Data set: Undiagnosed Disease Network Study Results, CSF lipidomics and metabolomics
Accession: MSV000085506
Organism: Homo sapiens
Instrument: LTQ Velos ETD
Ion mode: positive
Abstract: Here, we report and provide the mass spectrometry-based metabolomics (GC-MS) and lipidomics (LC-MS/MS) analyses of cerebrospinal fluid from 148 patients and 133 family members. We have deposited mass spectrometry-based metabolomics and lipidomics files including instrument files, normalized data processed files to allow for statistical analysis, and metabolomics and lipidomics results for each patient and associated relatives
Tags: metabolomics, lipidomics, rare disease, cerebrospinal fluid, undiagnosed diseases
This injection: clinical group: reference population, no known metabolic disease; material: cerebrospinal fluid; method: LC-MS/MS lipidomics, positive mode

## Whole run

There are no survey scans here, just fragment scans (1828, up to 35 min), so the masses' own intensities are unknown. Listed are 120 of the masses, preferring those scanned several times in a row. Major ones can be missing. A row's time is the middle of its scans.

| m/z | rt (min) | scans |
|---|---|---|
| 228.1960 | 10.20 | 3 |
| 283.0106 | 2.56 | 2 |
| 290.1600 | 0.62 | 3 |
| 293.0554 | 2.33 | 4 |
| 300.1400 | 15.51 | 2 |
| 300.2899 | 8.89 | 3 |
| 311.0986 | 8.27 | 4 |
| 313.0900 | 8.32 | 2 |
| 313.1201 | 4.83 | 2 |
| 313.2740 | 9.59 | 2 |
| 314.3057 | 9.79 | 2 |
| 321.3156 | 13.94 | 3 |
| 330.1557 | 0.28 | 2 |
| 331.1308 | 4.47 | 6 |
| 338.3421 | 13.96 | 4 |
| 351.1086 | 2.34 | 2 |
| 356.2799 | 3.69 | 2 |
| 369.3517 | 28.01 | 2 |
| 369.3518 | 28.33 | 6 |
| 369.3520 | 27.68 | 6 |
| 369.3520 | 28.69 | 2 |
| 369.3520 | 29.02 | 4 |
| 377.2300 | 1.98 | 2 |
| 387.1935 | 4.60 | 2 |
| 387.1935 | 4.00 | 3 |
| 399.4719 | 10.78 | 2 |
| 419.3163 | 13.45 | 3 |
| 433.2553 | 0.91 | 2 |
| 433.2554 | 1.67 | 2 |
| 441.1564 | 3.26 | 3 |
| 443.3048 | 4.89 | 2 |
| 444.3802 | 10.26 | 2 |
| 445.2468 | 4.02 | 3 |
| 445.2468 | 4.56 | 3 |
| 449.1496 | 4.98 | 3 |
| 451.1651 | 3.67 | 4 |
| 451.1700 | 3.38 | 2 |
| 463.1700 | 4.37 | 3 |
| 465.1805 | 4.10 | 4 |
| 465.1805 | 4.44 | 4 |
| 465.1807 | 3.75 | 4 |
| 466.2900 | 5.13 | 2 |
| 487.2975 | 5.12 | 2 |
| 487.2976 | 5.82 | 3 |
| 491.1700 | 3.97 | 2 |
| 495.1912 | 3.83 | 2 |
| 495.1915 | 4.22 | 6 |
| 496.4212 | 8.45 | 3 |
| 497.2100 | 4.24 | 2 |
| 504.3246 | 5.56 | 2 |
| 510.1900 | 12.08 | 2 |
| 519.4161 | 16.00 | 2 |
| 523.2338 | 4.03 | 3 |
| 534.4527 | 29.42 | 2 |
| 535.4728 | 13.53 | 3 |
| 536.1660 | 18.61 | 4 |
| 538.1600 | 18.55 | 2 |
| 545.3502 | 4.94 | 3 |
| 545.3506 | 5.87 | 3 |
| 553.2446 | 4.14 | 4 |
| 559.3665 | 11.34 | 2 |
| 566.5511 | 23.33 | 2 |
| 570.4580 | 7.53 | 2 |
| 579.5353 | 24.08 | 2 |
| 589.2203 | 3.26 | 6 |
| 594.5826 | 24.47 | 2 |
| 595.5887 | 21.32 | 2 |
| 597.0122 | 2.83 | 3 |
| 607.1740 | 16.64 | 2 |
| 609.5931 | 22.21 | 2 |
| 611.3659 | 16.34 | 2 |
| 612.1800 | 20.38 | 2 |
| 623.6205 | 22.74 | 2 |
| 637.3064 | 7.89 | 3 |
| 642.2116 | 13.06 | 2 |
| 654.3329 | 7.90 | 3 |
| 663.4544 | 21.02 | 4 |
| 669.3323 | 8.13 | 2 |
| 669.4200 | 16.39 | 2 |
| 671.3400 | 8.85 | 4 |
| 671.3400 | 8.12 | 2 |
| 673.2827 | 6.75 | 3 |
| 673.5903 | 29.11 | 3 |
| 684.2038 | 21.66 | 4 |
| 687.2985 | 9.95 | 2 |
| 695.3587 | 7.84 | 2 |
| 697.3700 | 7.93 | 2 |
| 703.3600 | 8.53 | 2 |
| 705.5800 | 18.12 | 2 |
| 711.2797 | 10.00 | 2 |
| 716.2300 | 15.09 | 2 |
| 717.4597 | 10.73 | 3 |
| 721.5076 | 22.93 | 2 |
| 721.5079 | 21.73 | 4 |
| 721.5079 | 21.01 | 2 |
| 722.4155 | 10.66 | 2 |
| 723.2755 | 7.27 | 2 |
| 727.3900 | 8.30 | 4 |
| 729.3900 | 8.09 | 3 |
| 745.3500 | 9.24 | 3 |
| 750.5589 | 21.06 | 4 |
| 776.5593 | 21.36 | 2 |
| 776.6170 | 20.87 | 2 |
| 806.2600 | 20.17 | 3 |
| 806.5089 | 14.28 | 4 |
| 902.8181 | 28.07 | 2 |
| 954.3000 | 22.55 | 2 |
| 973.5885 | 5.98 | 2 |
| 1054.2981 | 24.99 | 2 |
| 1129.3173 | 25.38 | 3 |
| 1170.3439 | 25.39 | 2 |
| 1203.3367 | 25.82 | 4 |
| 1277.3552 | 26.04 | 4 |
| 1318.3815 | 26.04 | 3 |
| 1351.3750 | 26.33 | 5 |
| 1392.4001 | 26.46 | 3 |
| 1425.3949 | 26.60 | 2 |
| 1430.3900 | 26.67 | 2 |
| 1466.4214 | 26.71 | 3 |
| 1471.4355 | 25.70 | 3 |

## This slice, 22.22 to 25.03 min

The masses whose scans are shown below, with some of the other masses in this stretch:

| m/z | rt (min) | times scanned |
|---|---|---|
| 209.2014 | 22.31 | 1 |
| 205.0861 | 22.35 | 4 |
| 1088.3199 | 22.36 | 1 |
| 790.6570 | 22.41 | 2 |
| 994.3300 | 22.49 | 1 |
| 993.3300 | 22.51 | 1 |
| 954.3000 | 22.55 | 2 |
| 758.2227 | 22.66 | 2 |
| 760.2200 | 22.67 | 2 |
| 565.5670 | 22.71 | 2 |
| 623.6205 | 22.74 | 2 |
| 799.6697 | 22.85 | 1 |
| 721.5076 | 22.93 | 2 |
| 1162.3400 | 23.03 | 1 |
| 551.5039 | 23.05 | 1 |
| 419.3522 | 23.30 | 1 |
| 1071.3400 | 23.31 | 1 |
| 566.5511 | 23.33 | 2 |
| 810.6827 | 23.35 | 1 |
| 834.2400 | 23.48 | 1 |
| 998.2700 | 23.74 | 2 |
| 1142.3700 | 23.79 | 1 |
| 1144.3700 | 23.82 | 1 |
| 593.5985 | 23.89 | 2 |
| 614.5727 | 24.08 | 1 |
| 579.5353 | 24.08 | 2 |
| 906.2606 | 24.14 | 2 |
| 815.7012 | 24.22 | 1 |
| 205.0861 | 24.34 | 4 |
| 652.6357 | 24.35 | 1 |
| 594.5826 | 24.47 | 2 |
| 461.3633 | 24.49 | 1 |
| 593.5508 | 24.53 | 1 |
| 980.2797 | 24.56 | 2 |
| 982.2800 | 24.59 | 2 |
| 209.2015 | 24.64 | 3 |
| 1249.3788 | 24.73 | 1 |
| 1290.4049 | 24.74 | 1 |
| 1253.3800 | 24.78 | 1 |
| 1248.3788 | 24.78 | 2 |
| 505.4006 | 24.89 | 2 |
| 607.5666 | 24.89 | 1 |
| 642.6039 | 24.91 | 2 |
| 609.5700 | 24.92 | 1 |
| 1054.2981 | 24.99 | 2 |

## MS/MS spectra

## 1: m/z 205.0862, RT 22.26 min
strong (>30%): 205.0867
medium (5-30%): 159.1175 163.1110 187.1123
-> Best ion formula, uncertain: C12H13O3+.

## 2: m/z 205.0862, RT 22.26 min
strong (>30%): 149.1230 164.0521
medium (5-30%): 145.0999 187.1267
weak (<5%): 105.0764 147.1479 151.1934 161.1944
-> Best ion formula, uncertain: C12H13O3+. This scan alone may not settle the call. Much of the strong signal is not assigned to this ion.

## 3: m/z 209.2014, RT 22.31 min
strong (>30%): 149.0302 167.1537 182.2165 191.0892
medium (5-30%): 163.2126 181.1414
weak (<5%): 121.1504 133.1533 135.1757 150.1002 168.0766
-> Composition C13H25N2+; not identified further. This scan alone may not settle the call. Much of the strong signal is not assigned to this ion.

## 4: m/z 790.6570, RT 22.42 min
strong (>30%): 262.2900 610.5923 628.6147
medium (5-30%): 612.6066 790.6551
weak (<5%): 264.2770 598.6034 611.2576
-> Best ion formula, uncertain: C48H88NO7+. This scan alone may not settle the call.
Peaks: 790.6551: C48H88NO7+ precursor; 612.6066: C42H78NO+ (C6H10O6 lost); 610.5923: C42H76NO+ (C6H12O6 lost)

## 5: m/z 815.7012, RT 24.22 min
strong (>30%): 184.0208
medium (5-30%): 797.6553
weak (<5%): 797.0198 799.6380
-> Best ion formula, uncertain: C47H96N2O6P+. Much of the strong signal is not assigned to this ion.

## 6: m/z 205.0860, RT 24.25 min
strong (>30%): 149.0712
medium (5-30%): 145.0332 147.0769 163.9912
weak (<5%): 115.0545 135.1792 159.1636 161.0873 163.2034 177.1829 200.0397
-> Best ion formula, uncertain: C12H13O3+. This scan alone may not settle the call. Much of the strong signal is not assigned to this ion.

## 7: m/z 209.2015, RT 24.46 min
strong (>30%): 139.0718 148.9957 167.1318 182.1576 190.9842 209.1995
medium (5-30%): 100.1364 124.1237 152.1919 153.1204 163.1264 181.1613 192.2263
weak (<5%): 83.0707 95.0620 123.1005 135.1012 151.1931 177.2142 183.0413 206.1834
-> Composition C13H25N2+; not identified further. This scan alone may not settle the call. Much of the strong signal is not assigned to this ion.

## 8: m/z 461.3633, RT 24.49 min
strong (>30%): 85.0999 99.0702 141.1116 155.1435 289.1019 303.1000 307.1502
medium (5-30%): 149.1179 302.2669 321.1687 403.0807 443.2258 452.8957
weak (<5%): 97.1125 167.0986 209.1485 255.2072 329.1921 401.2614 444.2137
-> Composition C29H49O4+; not identified further. This scan alone may not settle the call. Much of the strong signal is not assigned to this ion.

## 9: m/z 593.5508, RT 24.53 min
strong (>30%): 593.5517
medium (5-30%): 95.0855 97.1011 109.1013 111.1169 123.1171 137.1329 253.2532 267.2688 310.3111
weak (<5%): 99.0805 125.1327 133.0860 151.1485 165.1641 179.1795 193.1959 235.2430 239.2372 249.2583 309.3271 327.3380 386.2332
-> Best ion formula, uncertain: C38H73O4+.
Peaks: 593.5517: C38H73O4+ precursor; 267.2688: C18H35O+; 253.2532: C17H33O+; 249.2583: C18H33+; 235.2430: C17H31+; 165.1641: C12H21+; 151.1485: C11H19+; 137.1329: C10H17+; 125.1327: C9H17+; 123.1171: C9H15+; 111.1169: C8H15+; 109.1013: C8H13+; 97.1011: C7H13+; 95.0855: C7H11+

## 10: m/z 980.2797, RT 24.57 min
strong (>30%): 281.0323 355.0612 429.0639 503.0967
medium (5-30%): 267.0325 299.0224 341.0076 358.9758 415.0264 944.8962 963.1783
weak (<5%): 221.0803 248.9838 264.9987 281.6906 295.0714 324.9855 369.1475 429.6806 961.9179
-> Reads as siloxane background ion. This scan alone may not settle the call.

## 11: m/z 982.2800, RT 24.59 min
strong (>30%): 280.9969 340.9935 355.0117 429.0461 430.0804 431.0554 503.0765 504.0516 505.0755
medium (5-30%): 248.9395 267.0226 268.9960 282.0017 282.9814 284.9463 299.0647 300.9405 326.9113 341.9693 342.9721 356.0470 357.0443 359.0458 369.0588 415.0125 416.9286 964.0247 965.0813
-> Reads as siloxane background ion. This scan alone may not settle the call.

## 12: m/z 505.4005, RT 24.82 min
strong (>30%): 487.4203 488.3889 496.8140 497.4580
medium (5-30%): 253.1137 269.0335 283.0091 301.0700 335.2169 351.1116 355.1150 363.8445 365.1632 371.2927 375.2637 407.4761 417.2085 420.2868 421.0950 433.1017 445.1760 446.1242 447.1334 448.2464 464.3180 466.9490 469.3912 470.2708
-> Best ion formula, uncertain: C30H53N2O4+. This scan alone may not settle the call. Much of the strong signal is not assigned to this ion.

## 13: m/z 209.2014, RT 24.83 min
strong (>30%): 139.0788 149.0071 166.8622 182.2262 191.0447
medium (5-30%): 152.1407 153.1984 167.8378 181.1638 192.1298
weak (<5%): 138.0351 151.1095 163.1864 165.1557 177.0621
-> Best ion formula, uncertain: C13H25N2+. This scan alone may not settle the call. Much of the strong signal is not assigned to this ion.

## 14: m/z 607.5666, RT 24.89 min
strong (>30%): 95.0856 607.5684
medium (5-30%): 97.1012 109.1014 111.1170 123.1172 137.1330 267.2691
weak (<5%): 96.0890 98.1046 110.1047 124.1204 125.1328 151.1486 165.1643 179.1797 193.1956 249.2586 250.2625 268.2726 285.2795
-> Composition C39H75O4+; not identified further. Likely class: Glycerolipids.
Peaks: 607.5684: C39H75O4+ precursor; 267.2691: C18H35O+; 249.2586: C18H33+; 193.1956: C14H25+; 165.1643: C12H21+; 151.1486: C11H19+; 137.1330: C10H17+; 125.1328: C9H17+; 123.1172: C9H15+; 111.1170: C8H15+; 109.1014: C8H13+; 97.1012: C7H13+; 95.0856: C7H11+

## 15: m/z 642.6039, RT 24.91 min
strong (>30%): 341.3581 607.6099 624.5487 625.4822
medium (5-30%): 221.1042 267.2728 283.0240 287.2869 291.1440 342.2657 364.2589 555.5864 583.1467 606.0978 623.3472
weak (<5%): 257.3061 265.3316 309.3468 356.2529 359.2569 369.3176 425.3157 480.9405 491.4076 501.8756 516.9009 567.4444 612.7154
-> Best ion formula, uncertain: C39H80NO5+.

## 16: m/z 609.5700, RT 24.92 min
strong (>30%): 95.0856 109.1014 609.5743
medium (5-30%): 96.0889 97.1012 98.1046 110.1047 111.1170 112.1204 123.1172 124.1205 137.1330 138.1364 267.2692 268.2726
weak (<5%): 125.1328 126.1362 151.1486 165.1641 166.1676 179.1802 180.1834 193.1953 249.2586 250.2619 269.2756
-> Small ions: 151.1486 C11H19+, 137.1330 C10H17+, 125.1328 C9H17+, 123.1172 C9H15+, 111.1170 C8H15+, 109.1014 C8H13+, 97.1012 C7H13+, 95.0856 C7H11+. No confident formula. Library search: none.

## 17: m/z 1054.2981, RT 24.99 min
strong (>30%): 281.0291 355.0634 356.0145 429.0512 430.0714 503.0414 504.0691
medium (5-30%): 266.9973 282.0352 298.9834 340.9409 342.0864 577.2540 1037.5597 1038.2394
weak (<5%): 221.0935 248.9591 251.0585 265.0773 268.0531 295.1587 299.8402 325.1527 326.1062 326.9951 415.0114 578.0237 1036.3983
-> Reads as siloxane background ion. This scan alone may not settle the call.

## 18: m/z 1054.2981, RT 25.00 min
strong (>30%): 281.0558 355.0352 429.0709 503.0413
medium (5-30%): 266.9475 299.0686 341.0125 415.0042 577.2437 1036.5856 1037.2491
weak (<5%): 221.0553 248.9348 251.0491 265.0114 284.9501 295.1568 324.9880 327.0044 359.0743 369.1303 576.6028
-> Reads as siloxane background ion. This scan alone may not settle the call.

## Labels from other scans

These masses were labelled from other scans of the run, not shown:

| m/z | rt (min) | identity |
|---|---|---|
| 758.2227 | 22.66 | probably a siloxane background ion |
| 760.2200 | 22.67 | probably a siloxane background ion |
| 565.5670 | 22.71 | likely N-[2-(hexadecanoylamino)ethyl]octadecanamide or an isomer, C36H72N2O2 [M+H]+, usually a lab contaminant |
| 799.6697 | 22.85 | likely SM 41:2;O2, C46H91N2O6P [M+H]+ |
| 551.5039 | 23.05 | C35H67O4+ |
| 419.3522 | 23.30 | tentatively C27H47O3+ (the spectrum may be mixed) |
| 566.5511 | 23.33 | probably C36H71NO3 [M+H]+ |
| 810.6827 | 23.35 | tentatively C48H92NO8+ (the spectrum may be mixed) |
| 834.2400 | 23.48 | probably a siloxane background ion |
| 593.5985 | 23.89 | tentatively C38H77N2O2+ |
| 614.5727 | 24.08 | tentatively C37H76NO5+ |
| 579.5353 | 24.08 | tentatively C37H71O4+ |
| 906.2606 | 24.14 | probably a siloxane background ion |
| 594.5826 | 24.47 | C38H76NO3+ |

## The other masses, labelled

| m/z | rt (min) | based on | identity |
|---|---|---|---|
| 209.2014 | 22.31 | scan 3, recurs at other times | probably C13H25N2+ (the spectrum may be mixed) (perhaps background, or a peak's tail) |
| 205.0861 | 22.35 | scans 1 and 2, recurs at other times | tentatively C12H13O3+ (perhaps background, or a peak's tail) |
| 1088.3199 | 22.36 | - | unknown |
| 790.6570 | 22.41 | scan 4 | tentatively C48H88NO7+ |
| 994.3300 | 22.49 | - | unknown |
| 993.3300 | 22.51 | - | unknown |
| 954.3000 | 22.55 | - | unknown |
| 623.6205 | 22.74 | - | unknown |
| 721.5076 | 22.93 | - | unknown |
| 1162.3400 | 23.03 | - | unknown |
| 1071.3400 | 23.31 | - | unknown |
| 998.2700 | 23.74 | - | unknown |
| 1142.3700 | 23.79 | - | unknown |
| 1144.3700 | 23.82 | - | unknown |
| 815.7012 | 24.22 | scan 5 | tentatively C47H96N2O6P+ (the spectrum may be mixed) |
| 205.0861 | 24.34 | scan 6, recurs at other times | tentatively C12H13O3+ (the spectrum may be mixed) (perhaps background, or a peak's tail) |
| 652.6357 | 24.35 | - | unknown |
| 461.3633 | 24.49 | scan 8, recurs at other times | probably C29H49O4+ (the spectrum may be mixed) (perhaps background, or a peak's tail) |
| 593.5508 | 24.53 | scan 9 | tentatively C38H73O4+ |
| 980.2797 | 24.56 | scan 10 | probably a siloxane background ion |
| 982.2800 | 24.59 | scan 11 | probably a siloxane background ion |
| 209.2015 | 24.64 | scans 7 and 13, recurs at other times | probably C13H25N2+ (the spectrum may be mixed) (perhaps background, or a peak's tail) |
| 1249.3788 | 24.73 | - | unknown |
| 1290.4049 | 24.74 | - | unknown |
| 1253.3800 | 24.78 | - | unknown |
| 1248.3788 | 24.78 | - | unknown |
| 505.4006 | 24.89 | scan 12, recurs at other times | tentatively C30H53N2O4+ (the spectrum may be mixed) (perhaps background, or a peak's tail) |
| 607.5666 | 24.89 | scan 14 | C39H75O4+ |
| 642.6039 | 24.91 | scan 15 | tentatively C39H80NO5+ |
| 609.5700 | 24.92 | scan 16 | unknown |
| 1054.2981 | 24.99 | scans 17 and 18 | probably a siloxane background ion |